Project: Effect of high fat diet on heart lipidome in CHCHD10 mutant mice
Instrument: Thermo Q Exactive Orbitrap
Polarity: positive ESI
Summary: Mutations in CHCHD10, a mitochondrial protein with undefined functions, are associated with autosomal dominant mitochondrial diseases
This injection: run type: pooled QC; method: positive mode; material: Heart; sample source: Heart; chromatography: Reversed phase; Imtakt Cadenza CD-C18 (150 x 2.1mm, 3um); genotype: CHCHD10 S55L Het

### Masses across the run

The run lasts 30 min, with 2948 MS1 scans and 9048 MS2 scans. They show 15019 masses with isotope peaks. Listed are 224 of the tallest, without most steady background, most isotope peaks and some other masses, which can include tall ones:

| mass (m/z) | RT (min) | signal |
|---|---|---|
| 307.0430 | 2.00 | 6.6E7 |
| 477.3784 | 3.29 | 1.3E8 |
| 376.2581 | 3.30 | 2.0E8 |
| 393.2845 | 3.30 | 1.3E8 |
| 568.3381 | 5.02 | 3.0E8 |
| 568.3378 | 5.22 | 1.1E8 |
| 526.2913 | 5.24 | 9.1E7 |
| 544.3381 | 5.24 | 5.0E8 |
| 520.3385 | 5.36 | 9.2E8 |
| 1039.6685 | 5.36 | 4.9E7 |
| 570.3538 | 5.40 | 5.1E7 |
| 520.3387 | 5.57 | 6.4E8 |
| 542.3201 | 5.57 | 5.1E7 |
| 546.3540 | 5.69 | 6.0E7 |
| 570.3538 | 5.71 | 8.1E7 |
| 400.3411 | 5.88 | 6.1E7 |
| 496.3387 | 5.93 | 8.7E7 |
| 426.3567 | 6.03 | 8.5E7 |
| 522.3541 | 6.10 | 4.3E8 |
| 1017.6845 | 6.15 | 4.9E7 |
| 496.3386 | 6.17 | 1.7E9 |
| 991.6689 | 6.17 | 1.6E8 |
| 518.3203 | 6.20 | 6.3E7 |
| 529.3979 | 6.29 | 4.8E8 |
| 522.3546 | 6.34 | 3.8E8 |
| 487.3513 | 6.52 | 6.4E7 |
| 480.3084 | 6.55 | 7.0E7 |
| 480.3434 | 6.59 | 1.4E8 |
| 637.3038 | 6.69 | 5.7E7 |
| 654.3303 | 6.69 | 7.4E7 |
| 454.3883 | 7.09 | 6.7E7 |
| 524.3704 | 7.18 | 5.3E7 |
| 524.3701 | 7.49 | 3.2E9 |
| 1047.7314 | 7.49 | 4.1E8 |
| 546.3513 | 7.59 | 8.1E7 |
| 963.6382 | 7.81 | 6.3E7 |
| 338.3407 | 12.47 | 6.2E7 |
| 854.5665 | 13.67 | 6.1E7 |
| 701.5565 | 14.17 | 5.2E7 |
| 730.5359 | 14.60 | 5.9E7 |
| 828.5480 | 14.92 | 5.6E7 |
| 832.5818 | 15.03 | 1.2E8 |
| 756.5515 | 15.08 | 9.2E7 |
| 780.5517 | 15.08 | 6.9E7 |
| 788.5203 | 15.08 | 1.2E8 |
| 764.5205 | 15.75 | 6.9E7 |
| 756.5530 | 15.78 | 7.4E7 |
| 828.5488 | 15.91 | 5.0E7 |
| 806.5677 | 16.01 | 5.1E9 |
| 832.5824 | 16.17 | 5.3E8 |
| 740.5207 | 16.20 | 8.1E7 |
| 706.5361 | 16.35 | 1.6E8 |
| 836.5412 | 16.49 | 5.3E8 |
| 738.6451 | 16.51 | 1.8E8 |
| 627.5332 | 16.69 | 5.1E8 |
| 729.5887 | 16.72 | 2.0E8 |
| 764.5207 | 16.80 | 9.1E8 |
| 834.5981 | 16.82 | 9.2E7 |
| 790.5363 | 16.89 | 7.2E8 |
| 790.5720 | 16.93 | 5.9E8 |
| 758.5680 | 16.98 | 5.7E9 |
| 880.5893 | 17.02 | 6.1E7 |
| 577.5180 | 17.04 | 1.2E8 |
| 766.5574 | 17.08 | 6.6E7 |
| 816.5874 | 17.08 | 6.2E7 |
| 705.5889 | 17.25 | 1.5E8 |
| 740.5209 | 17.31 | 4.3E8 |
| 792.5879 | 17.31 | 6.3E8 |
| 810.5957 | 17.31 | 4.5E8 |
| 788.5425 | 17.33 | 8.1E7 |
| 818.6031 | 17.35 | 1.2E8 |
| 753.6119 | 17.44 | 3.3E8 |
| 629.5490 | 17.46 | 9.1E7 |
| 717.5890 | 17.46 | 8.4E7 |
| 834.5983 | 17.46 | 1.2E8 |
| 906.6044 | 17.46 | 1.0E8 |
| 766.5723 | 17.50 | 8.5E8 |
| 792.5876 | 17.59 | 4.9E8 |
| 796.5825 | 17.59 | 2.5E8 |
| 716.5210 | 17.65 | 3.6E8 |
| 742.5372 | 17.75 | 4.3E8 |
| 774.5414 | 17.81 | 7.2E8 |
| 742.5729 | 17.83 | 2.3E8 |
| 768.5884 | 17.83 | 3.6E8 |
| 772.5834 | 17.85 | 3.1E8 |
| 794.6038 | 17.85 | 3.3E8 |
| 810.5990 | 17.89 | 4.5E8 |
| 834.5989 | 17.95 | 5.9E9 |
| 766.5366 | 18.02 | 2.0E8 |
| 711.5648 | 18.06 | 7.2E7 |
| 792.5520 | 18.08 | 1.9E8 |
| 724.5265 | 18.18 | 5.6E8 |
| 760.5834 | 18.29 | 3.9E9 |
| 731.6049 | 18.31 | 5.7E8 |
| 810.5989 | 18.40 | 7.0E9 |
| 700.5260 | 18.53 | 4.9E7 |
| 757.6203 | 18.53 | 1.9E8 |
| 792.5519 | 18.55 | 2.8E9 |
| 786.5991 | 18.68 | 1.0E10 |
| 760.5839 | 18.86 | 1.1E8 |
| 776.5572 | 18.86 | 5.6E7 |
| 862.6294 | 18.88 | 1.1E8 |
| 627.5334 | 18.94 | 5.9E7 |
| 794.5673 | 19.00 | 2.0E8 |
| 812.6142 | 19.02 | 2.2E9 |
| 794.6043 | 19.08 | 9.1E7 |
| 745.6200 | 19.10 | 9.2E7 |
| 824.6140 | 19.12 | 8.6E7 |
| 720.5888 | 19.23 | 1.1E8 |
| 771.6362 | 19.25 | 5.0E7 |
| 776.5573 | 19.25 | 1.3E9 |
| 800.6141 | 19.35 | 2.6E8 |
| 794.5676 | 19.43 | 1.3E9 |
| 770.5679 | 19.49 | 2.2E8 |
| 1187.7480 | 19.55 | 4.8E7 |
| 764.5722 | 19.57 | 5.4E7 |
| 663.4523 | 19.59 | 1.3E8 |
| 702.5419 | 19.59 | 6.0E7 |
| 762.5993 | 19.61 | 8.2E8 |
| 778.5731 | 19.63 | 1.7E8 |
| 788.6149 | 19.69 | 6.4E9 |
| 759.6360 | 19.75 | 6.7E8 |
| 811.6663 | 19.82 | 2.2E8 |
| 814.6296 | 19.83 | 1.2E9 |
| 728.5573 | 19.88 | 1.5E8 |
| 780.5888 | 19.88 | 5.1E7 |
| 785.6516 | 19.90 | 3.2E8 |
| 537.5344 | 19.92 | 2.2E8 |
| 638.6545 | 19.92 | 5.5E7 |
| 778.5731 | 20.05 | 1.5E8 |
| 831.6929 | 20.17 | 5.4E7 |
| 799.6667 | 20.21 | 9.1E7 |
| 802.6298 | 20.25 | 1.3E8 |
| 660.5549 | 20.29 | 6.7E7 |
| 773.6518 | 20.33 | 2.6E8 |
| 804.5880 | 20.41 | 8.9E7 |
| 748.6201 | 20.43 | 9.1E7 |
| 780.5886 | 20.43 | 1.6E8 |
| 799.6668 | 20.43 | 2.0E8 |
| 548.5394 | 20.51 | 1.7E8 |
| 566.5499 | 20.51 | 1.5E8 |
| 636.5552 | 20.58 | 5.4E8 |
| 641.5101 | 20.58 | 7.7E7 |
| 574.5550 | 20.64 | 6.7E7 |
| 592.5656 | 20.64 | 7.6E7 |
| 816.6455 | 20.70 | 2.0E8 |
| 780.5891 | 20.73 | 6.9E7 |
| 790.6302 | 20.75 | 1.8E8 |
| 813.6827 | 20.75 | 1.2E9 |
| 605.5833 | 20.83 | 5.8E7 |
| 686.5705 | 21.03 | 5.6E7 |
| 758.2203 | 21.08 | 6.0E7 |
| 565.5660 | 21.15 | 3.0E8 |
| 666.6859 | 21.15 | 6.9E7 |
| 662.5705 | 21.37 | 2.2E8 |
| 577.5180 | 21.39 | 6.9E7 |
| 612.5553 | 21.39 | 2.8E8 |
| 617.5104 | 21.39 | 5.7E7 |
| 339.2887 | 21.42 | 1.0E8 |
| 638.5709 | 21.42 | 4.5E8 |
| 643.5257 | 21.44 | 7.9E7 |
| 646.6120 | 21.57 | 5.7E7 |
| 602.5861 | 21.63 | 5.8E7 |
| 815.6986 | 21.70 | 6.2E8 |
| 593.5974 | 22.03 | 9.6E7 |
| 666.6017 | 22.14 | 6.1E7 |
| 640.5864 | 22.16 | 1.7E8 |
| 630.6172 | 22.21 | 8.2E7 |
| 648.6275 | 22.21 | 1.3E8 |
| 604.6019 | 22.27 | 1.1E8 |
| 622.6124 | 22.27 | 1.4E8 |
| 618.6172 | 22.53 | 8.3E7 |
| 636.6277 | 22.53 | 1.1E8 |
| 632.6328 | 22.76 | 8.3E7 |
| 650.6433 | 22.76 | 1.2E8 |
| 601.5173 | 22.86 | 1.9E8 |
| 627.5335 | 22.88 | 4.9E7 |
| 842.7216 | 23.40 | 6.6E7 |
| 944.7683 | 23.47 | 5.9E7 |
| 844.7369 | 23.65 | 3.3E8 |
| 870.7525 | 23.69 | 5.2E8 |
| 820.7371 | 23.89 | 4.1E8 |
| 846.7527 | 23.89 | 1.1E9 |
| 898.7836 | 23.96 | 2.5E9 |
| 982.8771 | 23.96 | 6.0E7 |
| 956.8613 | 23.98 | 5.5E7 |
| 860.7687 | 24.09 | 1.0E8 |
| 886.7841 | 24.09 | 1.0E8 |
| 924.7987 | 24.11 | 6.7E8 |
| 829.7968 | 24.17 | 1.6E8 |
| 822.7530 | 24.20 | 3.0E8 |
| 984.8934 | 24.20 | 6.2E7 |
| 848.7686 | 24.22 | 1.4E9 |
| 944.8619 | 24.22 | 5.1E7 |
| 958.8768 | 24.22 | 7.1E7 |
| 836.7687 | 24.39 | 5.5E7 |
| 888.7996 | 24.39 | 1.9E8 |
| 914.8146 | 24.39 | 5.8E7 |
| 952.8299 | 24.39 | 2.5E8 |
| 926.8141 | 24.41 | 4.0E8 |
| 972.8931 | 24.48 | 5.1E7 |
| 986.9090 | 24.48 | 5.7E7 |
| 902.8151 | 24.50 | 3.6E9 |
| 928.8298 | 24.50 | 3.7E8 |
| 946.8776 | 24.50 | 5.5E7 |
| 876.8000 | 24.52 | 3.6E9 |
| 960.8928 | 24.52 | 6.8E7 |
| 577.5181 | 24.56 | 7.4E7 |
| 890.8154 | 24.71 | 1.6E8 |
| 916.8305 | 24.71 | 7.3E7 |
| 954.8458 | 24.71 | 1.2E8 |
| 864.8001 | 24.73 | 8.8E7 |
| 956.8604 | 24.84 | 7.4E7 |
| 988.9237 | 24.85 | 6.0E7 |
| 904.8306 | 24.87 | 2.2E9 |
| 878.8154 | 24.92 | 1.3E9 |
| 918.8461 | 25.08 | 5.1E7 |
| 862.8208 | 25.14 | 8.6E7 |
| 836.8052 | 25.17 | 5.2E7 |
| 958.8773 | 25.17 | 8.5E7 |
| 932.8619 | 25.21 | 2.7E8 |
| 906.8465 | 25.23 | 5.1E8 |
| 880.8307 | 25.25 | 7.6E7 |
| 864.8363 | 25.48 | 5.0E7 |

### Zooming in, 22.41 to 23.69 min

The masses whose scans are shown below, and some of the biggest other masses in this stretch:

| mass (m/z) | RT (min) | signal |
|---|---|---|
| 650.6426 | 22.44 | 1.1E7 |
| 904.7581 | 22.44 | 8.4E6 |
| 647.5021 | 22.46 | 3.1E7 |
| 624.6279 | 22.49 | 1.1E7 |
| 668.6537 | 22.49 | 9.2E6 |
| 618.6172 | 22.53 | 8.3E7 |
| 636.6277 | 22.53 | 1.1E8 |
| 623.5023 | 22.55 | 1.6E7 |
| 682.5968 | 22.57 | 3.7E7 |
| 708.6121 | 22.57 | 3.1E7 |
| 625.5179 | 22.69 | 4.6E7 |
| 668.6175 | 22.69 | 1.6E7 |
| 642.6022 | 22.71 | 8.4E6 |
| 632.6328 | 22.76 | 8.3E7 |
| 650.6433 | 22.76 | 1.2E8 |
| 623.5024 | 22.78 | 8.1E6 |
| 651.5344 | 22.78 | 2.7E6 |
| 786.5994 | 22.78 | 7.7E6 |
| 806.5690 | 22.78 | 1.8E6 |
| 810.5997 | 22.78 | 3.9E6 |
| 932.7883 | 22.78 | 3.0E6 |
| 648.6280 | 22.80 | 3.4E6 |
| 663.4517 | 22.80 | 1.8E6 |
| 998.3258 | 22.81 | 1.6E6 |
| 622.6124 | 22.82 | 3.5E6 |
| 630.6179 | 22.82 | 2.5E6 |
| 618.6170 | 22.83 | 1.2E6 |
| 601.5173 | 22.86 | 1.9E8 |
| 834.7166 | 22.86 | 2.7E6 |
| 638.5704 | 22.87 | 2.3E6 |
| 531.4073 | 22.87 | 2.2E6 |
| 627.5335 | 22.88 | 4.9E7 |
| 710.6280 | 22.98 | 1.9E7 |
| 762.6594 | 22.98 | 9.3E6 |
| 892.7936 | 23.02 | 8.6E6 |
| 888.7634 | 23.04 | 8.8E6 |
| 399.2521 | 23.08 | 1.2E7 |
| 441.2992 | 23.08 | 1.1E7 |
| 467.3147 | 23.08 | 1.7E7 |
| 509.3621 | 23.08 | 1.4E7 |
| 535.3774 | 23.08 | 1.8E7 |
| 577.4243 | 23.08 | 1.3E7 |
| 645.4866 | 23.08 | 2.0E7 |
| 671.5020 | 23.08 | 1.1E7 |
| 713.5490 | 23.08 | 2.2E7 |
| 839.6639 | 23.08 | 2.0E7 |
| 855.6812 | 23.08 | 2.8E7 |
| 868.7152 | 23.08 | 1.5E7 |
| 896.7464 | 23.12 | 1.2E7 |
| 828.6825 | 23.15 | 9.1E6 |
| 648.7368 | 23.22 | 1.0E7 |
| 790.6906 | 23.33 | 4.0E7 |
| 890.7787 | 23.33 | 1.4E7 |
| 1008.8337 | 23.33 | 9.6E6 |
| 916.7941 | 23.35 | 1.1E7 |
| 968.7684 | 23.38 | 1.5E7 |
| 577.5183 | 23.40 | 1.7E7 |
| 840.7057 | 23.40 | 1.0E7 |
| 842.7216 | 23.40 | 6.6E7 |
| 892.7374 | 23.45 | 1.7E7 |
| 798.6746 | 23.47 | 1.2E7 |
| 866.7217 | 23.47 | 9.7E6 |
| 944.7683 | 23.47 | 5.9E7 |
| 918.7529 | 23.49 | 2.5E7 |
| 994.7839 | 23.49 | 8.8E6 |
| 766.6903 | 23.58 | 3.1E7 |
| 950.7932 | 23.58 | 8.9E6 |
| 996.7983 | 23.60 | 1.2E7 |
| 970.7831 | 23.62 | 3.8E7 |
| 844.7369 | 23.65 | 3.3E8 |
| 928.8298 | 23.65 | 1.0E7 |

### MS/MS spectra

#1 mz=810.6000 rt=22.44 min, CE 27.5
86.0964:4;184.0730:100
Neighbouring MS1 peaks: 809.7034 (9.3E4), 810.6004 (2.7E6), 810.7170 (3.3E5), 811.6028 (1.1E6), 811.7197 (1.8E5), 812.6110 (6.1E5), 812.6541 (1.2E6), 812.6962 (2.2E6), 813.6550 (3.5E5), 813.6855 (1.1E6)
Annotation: C46H85NO8P+; most likely C46H84NO8P as [M+H]+. No structure assigned. Estimated probability 0.98. Likely class: Glycerophospholipids.
Annotated peaks:
86.0964 = C5H12N+

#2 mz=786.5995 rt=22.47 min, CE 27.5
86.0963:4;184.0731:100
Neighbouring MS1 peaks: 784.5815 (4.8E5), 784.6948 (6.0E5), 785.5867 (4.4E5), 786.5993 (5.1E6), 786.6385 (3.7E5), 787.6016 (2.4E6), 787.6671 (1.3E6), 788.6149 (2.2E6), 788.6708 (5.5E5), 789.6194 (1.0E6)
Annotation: Composition C44H85NO8P+; not identified further. Estimated probability 1.00.

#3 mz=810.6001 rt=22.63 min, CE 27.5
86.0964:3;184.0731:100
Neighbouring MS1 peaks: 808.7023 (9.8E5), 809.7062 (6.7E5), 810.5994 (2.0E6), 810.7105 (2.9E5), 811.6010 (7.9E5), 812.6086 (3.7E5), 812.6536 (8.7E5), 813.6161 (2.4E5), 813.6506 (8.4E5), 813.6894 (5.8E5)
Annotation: PC 38:4, C46H84NO8P, [M+H]+; phosphatidylcholine by its class-specific fragments. Sum composition; the individual chains are not resolved.

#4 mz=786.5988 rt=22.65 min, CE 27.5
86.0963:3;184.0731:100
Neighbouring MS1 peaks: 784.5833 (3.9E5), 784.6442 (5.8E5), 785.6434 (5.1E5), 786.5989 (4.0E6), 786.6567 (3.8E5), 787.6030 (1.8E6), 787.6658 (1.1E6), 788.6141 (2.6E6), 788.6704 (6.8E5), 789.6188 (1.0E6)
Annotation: Composition C44H85NO8P+; not identified further. Estimated probability 1.00.

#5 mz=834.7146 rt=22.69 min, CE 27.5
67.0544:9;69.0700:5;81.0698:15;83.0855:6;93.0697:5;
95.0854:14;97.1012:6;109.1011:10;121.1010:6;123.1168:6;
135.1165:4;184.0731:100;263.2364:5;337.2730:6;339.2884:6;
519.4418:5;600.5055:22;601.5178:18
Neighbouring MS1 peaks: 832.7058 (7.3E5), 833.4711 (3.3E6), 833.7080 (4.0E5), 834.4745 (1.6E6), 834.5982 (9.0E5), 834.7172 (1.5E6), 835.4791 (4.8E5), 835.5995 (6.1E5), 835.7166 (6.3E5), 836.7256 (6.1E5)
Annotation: Small ions: 123.1168 C9H15+, 121.1010 C9H13+, 109.1011 C8H13+, 97.1012 C7H13+, 95.0854 C7H11+, 83.0855 C6H11+, 81.0698 C6H9+, 69.0700 C5H9+, 67.0544 C5H7+. No confident formula. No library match. The spectrum may be mixed.

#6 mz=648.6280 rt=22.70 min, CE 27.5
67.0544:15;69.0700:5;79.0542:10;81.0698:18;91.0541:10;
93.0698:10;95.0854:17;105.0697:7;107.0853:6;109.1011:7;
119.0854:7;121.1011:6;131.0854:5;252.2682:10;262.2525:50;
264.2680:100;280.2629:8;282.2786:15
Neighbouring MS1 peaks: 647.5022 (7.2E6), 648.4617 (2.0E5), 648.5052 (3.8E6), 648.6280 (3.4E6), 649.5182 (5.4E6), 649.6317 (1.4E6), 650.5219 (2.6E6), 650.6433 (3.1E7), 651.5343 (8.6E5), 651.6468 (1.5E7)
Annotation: Lipid Cer 42:2;O2 (C42H81NO3, [M+H]+); chains and positions are not fixed. Estimated probability 0.94.
Annotated peaks:
67.0544 = C5H7+
69.0700 = C5H9+
79.0542 = C6H7+
81.0698 = C6H9+
91.0541 = C7H7+
93.0698 = C7H9+
95.0854 = C7H11+
105.0697 = C8H9+
107.0853 = C8H11+
109.1011 = C8H13+
119.0854 = C9H11+
121.1011 = C9H13+
131.0854 = C10H11+
252.2682 = C17H34N+
262.2525 = C18H32N+
264.2680 = C18H34N+
280.2629 = C18H34NO+
282.2786 = C18H36NO+

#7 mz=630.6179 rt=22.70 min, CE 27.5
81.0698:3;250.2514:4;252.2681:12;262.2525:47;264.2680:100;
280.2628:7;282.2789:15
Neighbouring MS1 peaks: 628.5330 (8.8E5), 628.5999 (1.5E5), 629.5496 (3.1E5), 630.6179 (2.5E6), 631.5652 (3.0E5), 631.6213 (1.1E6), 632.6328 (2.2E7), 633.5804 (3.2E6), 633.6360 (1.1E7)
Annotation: [M+H-H2O]+ of Cer 42:2;O2, C42H81NO3 (rule-based lipid annotation).
Annotated peaks:
252.2681 = C17H34N+
262.2525 = C18H32N+
264.2680 = C18H34N+
280.2628 = C18H34NO+
282.2789 = C18H36NO+

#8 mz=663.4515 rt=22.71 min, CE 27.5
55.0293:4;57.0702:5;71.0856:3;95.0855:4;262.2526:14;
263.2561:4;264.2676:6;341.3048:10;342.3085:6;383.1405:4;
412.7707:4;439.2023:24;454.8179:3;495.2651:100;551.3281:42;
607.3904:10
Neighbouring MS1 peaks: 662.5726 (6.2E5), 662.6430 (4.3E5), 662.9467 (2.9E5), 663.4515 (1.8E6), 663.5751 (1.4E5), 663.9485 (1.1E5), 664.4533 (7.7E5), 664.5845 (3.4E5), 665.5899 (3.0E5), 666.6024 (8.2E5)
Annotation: Likely Tris(2,4-di-tert-butylphenyl)phosphate, CC(C)(C)c1ccc(OP(=O)(Oc2ccc(C(C)(C)C)cc2C(C)(C)C)Oc2ccc(C(C)(C)C)cc2C(C)(C)C)c(C(C)(C)C)c1 or a close isomer (C42H63O4P, [M+H]+). Estimated probability 0.71. Likely class: Organic phosphoric acids and derivatives.
Annotated peaks:
57.0702 = C4H9+
439.2023 = C26H32O4P+
495.2651 = C30H40O4P+
551.3281 = C34H48O4P+
607.3904 = C38H56O4P+ loss of C4H8
Chance of each structure for C42H63O4P [M+H]+:
Tris(2,4-di-tert-butylphenyl)phosphate, CC(C)(C)c1ccc(OP(=O)(Oc2ccc(C(C)(C)C)cc2C(C)(C)C)Oc2ccc(C(C)(C)C)cc2C(C)(C)C)c(C(C)(C)C)c1: 0.38
tris(3,5-ditert-butylphenyl) phosphate, CC(C)(C)c1cc(OP(=O)(Oc2cc(C(C)(C)C)cc(C(C)(C)C)c2)Oc2cc(C(C)(C)C)cc(C(C)(C)C)c2)cc(C(C)(C)C)c1: 0.04
none of these: 0.58

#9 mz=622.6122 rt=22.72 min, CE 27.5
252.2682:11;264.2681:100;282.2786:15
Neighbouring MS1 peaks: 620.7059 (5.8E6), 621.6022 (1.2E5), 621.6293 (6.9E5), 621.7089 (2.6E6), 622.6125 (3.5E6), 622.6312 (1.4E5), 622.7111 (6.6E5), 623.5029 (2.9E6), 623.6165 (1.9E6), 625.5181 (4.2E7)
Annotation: Fragments are those of a ceramide. Mass fits Cer 18:1;O2/22:0, C40H79NO3, as [M+H]+.
Annotated peaks:
252.2682 = C17H34N+
264.2681 = C18H34N+
282.2786 = C18H36NO+

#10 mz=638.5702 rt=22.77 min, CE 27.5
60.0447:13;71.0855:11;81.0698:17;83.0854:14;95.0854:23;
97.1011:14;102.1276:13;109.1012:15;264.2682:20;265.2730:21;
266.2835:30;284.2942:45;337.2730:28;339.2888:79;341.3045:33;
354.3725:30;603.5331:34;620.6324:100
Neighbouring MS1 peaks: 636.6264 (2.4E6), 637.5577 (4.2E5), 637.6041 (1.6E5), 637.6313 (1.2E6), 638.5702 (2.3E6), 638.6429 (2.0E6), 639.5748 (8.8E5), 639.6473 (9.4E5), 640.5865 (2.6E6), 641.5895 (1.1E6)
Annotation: Ion formula probably C39H76NO5+. Estimated probability 0.80. Likely class: Glycerolipids.
Annotated peaks:
71.0855 = C5H11+
81.0698 = C6H9+
83.0854 = C6H11+
95.0854 = C7H11+
97.1011 = C7H13+
109.1012 = C8H13+
264.2682 = C18H34N+
266.2835 = C18H36N+
284.2942 = C18H38NO+
337.2730 = C21H37O3+
339.2888 = C21H39O3+
341.3045 = C21H41O3+
354.3725 = C23H48NO+
603.5331 = C39H71O4+ loss of H2O + NH3

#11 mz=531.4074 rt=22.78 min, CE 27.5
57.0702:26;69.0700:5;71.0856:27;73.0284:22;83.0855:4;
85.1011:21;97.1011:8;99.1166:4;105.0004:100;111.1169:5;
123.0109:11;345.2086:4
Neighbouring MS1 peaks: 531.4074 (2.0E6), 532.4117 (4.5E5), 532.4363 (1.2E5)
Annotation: Likely CCCCCCCCCCCCOC(=O)CCSCCC(=O)OCCCCCCC(O)CCCCC or a close isomer (C30H58O5S, [M+H]+). Estimated probability 0.87. Likely class: Carboxylic acids and derivatives.
Annotated peaks:
57.0702 = C4H9+
69.0700 = C5H9+
71.0856 = C5H11+
73.0284 = C3H5O2+
85.1011 = C6H13+
97.1011 = C7H13+
99.1166 = C7H15+
105.0004 = C3H5O2S+
111.1169 = C8H15+
123.0109 = C3H7O3S+

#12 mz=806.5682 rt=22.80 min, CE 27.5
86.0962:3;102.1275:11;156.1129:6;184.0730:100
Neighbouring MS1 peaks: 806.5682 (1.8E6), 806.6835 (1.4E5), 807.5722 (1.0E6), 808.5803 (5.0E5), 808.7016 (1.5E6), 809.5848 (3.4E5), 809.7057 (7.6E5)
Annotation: Level 3: PC 38:6 | C46H80NO8P | [M+H]+. Only the total of carbons and double bonds is known.
Annotated peaks:
102.1275 = C6H16N+

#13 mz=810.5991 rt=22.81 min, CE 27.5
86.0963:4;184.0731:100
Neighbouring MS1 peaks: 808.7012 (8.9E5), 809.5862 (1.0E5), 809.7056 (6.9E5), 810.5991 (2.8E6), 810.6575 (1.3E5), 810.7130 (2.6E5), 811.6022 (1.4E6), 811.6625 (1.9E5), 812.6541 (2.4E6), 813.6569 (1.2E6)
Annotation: C46H85NO8P+; most likely C46H84NO8P as [M+H]+. No structure assigned. Estimated probability 0.98. Likely class: Glycerophospholipids.

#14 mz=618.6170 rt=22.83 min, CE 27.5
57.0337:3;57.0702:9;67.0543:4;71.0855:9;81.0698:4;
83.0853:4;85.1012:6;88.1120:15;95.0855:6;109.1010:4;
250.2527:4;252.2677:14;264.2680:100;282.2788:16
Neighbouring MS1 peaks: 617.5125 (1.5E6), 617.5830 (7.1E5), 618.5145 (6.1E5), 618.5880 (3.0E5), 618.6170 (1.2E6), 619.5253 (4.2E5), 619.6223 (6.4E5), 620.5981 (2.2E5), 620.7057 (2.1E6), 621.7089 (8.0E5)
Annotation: Composition C41H80NO2+; not identified further. Estimated probability 1.00.
Annotated peaks:
57.0702 = C4H9+
67.0543 = C5H7+
71.0855 = C5H11+
81.0698 = C6H9+
85.1012 = C6H13+
88.1120 = C5H14N+
95.0855 = C7H11+
250.2527 = C17H32N+
252.2677 = C17H34N+
264.2680 = C18H34N+
282.2788 = C18H36NO+

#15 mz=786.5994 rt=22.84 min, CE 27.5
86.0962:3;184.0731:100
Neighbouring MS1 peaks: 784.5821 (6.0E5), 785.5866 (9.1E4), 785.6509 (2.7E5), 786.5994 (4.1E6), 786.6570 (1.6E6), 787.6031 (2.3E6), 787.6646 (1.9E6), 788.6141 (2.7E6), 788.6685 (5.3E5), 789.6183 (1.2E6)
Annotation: Lipid: PC 36:2 (C44H84NO8P, [M+H]+). Only the total of carbons and double bonds is known.

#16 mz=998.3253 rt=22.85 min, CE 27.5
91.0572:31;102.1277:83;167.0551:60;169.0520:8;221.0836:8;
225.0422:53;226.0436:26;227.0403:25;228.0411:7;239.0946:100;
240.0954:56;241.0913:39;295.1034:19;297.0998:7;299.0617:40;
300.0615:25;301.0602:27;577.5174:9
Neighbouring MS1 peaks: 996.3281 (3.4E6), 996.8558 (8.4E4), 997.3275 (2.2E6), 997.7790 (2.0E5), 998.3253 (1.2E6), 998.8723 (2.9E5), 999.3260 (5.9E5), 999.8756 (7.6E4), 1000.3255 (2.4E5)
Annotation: Small ions: 102.1277 C6H16N+. No confident formula. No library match.

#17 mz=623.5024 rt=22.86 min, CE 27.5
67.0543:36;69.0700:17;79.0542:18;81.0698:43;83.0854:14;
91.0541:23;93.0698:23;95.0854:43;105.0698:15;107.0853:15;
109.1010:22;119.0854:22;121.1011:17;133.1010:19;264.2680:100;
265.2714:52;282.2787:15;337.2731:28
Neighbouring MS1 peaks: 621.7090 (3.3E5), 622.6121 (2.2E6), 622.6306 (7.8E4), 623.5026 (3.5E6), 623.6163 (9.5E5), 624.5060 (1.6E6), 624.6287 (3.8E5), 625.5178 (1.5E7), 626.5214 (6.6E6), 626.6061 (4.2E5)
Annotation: Composition C41H67O4+; not identified further. Estimated probability 0.95. Likely class: Glycerolipids. This scan alone may not settle the call.
Annotated peaks:
67.0543 = C5H7+
69.0700 = C5H9+
79.0542 = C6H7+
81.0698 = C6H9+
83.0854 = C6H11+
91.0541 = C7H7+
93.0698 = C7H9+
95.0854 = C7H11+
105.0698 = C8H9+
107.0853 = C8H11+
109.1010 = C8H13+
119.0854 = C9H11+
121.1011 = C9H13+
133.1010 = C10H13+
337.2731 = C21H37O3+

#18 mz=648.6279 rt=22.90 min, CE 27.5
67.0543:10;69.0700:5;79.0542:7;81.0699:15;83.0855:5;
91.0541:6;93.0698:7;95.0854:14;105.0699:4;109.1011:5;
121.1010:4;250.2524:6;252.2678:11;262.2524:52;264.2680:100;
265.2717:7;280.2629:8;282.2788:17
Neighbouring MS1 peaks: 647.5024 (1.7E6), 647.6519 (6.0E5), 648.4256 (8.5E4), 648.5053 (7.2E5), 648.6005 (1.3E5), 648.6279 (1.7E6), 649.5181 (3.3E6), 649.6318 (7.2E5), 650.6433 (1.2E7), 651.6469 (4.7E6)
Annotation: Lipid: Cer 42:2;O2 (C42H81NO3, [M+H]+).
Annotated peaks:
67.0543 = C5H7+
69.0700 = C5H9+
79.0542 = C6H7+
81.0699 = C6H9+
83.0855 = C6H11+
91.0541 = C7H7+
93.0698 = C7H9+
95.0854 = C7H11+
105.0699 = C8H9+
109.1011 = C8H13+
121.1010 = C9H13+
250.2524 = C17H32N+
252.2678 = C17H34N+
262.2524 = C18H32N+
264.2680 = C18H34N+
280.2629 = C18H34NO+
282.2788 = C18H36NO+

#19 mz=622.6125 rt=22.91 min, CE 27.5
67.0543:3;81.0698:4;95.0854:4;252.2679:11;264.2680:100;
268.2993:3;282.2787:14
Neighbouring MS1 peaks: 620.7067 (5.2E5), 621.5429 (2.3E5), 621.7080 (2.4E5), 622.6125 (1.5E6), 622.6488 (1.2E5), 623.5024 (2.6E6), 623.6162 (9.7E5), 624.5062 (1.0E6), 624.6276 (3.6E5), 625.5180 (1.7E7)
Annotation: Cer 18:1;O2/22:0, C40H79NO3, [M+H]+; ceramide by its class-specific fragments.
Annotated peaks:
81.0698 = C6H9+
252.2679 = C17H34N+
264.2680 = C18H34N+
282.2787 = C18H36NO+

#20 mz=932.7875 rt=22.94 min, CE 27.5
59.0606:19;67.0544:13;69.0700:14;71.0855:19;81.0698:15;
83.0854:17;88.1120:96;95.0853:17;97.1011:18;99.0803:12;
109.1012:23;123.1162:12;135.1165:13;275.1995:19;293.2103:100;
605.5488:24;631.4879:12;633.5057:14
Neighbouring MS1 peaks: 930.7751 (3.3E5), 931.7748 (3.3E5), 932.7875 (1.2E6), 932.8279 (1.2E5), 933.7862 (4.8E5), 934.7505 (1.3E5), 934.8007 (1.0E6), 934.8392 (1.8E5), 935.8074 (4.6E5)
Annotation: Ion formula probably C57H106NO8+. Estimated probability 0.78.
Annotated peaks:
67.0544 = C5H7+
69.0700 = C5H9+
71.0855 = C5H11+
81.0698 = C6H9+
83.0854 = C6H11+
95.0853 = C7H11+
97.1011 = C7H13+
99.0803 = C6H11O+
109.1012 = C8H13+
123.1162 = C9H15+
135.1165 = C10H15+
275.1995 = C18H27O2+
293.2103 = C18H29O3+
605.5488 = C39H73O4+
633.5057 = C39H69O6+

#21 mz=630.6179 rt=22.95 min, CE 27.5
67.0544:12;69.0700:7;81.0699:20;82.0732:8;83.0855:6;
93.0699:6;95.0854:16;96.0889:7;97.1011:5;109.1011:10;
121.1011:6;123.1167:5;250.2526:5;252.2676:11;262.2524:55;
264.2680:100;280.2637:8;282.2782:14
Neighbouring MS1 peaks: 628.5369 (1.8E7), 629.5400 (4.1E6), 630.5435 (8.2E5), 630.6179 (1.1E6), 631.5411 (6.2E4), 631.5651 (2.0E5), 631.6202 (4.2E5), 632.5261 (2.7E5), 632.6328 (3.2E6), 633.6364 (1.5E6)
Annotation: Cer 42:2;O2, C42H81NO3, [M+H-H2O]+; ceramide by its class-specific fragments. Only the total of carbons and double bonds is known.
Annotated peaks:
67.0544 = C5H7+
69.0700 = C5H9+
81.0699 = C6H9+
83.0855 = C6H11+
93.0699 = C7H9+
95.0854 = C7H11+
97.1011 = C7H13+
109.1011 = C8H13+
121.1011 = C9H13+
123.1167 = C9H15+
250.2526 = C17H32N+
252.2676 = C17H34N+
262.2524 = C18H32N+
264.2680 = C18H34N+
280.2637 = C18H34NO+
282.2782 = C18H36NO+

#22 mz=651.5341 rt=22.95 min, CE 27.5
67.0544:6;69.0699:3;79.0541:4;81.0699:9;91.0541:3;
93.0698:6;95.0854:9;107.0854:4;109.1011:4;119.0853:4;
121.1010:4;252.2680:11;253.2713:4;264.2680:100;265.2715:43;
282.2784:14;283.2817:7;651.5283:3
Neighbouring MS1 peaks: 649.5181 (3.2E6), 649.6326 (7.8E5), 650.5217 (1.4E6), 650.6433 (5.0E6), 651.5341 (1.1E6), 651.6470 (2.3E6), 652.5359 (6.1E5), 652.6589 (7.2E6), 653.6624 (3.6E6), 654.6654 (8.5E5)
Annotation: Small ions: 95.0854 C7H11+, 93.0698 C7H9+, 81.0699 C6H9+, 67.0544 C5H7+. No confident formula. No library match. The spectrum may be mixed.

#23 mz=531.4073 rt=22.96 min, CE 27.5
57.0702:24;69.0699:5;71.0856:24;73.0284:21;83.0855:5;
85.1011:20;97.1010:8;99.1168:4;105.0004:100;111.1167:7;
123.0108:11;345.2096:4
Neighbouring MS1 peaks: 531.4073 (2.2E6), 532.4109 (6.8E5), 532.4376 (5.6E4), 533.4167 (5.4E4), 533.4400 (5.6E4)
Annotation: Likely CCCCCCCCCCCCOC(=O)CCSCCC(=O)OCCCCCCC(O)CCCCC or a close isomer (C30H58O5S, [M+H]+). Estimated probability 0.87. Likely class: Carboxylic acids and derivatives.
Annotated peaks:
57.0702 = C4H9+
69.0699 = C5H9+
71.0856 = C5H11+
73.0284 = C3H5O2+
83.0855 = C6H11+
85.1011 = C6H13+
97.1010 = C7H13+
99.1168 = C7H15+
105.0004 = C3H5O2S+
111.1167 = C8H15+
123.0108 = C3H7O3S+

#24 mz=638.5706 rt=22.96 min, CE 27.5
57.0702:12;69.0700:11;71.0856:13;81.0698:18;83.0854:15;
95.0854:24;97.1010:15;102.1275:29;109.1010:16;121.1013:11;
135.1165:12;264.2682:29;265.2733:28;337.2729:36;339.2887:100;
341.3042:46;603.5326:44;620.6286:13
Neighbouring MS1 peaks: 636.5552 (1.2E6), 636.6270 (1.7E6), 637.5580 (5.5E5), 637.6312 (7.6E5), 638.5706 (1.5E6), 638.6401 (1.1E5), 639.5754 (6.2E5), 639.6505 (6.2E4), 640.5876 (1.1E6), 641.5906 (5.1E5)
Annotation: Composition C39H76NO5+; not identified further. Estimated probability 1.00.
Annotated peaks:
57.0702 = C4H9+
69.0700 = C5H9+
71.0856 = C5H11+
81.0698 = C6H9+
83.0854 = C6H11+
95.0854 = C7H11+
97.1010 = C7H13+
109.1010 = C8H13+
121.1013 = C9H13+
135.1165 = C10H15+
264.2682 = C18H34N+
337.2729 = C21H37O3+
339.2887 = C21H39O3+
341.3042 = C21H41O3+
603.5326 = C39H71O4+ loss of H2O + NH3

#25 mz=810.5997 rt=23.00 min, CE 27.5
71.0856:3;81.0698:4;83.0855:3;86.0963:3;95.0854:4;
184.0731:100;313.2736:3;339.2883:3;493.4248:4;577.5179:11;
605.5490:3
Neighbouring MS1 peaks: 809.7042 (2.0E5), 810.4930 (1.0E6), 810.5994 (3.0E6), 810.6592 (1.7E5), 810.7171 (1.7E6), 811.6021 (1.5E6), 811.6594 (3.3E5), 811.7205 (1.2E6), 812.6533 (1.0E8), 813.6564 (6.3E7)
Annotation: C46H85NO8P+; most likely C46H84NO8P as [M+H]+. No structure assigned. Estimated probability 0.93. Likely class: Glycerophospholipids.
Annotated peaks:
95.0854 = C7H11+
577.5179 = C37H69O4+

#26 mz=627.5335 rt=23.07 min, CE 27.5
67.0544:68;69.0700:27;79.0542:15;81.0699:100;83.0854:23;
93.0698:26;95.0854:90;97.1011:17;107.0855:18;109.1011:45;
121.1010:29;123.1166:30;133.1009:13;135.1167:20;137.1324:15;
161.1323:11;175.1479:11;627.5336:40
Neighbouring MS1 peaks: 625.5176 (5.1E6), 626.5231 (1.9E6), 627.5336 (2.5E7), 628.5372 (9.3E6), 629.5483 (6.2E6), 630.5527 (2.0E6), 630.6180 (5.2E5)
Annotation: C41H71O4+; most likely C41H72O5 as [M+H-H2O]+. No structure assigned. Estimated probability 0.87. Likely class: Glycerolipids.
Annotated peaks:
67.0544 = C5H7+
69.0700 = C5H9+
79.0542 = C6H7+
81.0699 = C6H9+
83.0854 = C6H11+
93.0698 = C7H9+
95.0854 = C7H11+
97.1011 = C7H13+
107.0855 = C8H11+
109.1011 = C8H13+
121.1010 = C9H13+
123.1166 = C9H15+
133.1009 = C10H13+
135.1167 = C10H15+
137.1324 = C10H17+
161.1323 = C12H17+
175.1479 = C13H19+
627.5336 = precursor

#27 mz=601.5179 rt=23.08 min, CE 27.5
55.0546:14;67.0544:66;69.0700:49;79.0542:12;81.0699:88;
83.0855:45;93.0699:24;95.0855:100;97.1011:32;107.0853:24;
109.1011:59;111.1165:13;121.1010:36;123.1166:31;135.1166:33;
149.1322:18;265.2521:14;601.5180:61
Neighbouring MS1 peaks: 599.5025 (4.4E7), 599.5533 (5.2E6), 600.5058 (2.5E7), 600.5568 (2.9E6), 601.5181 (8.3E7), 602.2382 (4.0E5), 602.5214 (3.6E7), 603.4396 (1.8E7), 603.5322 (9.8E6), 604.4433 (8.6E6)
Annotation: Composition C39H69O4+; not identified further. Estimated probability 0.99. Likely class: Glycerolipids.
Annotated peaks:
55.0546 = C4H7+
67.0544 = C5H7+
69.0700 = C5H9+
79.0542 = C6H7+
81.0699 = C6H9+
83.0855 = C6H11+
93.0699 = C7H9+
95.0855 = C7H11+
97.1011 = C7H13+
107.0853 = C8H11+
109.1011 = C8H13+
111.1165 = C8H15+
121.1010 = C9H13+
123.1166 = C9H15+
135.1166 = C10H15+
149.1322 = C11H17+
265.2521 = C18H33O+
601.5180 = precursor

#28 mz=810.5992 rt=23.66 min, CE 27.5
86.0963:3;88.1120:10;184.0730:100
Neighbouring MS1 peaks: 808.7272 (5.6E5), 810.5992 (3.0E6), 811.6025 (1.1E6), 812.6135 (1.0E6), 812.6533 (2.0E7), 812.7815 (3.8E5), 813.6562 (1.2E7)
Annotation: C46H85NO8P+; most likely C46H84NO8P as [M+H]+. No structure assigned. Estimated probability 0.90. Likely class: Glycerophospholipids.
Annotated peaks:
88.1120 = C5H14N+

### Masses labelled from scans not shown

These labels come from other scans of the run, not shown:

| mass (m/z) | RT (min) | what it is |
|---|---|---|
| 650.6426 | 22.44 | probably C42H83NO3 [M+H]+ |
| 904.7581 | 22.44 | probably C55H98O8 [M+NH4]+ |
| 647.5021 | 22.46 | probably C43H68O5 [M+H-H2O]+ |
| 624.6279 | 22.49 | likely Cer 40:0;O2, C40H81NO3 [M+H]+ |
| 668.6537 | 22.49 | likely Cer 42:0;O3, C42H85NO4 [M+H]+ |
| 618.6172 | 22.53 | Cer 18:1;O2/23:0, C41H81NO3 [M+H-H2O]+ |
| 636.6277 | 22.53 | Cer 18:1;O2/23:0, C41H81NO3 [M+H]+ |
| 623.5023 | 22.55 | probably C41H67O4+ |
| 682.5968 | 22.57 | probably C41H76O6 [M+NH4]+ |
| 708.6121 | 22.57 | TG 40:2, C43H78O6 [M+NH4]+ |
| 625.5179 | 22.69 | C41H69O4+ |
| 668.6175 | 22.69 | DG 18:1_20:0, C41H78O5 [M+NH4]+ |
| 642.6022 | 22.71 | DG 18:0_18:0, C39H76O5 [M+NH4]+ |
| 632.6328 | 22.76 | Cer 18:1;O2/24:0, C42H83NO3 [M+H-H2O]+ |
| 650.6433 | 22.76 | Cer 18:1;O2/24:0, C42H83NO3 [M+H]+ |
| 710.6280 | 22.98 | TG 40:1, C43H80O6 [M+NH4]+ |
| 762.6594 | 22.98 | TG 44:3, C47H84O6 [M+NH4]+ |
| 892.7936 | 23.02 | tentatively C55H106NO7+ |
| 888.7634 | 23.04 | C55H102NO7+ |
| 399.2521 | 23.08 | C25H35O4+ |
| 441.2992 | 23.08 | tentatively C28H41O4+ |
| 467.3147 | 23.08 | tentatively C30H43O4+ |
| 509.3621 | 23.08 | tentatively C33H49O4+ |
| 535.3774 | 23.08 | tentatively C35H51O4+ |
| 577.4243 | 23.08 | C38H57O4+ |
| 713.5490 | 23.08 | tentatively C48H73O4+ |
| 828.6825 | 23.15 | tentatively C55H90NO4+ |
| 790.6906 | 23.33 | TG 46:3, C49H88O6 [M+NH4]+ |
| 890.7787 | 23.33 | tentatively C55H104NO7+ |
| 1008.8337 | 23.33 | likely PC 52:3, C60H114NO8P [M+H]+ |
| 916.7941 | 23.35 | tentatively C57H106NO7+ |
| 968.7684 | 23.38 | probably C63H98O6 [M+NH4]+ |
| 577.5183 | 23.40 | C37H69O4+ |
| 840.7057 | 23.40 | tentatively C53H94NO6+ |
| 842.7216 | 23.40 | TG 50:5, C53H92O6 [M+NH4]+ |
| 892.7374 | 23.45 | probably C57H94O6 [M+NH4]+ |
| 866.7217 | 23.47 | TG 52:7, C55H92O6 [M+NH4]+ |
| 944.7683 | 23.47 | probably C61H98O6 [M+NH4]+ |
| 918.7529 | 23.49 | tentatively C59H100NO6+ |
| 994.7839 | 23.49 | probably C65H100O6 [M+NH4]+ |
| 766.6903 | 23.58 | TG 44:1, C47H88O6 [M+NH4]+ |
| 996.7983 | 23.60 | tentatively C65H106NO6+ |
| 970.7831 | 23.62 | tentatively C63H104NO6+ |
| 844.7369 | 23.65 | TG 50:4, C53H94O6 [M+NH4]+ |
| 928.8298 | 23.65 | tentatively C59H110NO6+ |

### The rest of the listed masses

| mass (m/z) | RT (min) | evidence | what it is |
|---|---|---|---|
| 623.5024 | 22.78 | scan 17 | probably C41H67O4+ |
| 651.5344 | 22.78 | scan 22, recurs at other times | not assigned (perhaps background, or a peak's tail) |
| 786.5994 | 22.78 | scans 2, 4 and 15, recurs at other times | PC 36:2, C44H84NO8P [M+H]+ (perhaps background, or a peak's tail) |
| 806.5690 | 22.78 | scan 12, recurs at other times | PC 38:6, C46H80NO8P [M+H]+ (perhaps background, or a peak's tail) |
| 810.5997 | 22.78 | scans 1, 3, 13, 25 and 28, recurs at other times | PC 38:4, C46H84NO8P [M+H]+ (perhaps background, or a peak's tail) |
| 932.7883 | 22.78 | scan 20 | tentatively C57H106NO8+ |
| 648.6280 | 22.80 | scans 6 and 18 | Cer 42:2;O2, C42H81NO3 [M+H]+ |
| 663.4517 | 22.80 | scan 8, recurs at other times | likely Tris(2,4-di-tert-butylphenyl)phosphate or an isomer, C42H63O4P [M+H]+, usually a lab contaminant (perhaps background, or a peak's tail) |
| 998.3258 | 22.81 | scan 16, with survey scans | probably an isotope peak of 997.3276 |
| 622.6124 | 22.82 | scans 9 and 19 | Cer 18:1;O2/22:0, C40H79NO3 [M+H]+ |
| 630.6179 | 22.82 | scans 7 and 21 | Cer 42:2;O2, C42H81NO3 [M+H-H2O]+ |
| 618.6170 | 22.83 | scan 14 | C41H80NO2+ |
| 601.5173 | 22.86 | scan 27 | C39H69O4+ |
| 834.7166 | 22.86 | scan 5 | not assigned |
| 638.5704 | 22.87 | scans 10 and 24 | tentatively C39H76NO5+ |
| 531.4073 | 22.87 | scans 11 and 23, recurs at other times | likely CCCCCCCCCCCCOC(=O)CCSCCC(=O)OCCCCCCC(O)CCCCC or an isomer, C30H58O5S [M+H]+, usually a lab contaminant (perhaps background, or a peak's tail) |
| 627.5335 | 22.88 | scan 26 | probably C41H72O5 [M+H-H2O]+ |
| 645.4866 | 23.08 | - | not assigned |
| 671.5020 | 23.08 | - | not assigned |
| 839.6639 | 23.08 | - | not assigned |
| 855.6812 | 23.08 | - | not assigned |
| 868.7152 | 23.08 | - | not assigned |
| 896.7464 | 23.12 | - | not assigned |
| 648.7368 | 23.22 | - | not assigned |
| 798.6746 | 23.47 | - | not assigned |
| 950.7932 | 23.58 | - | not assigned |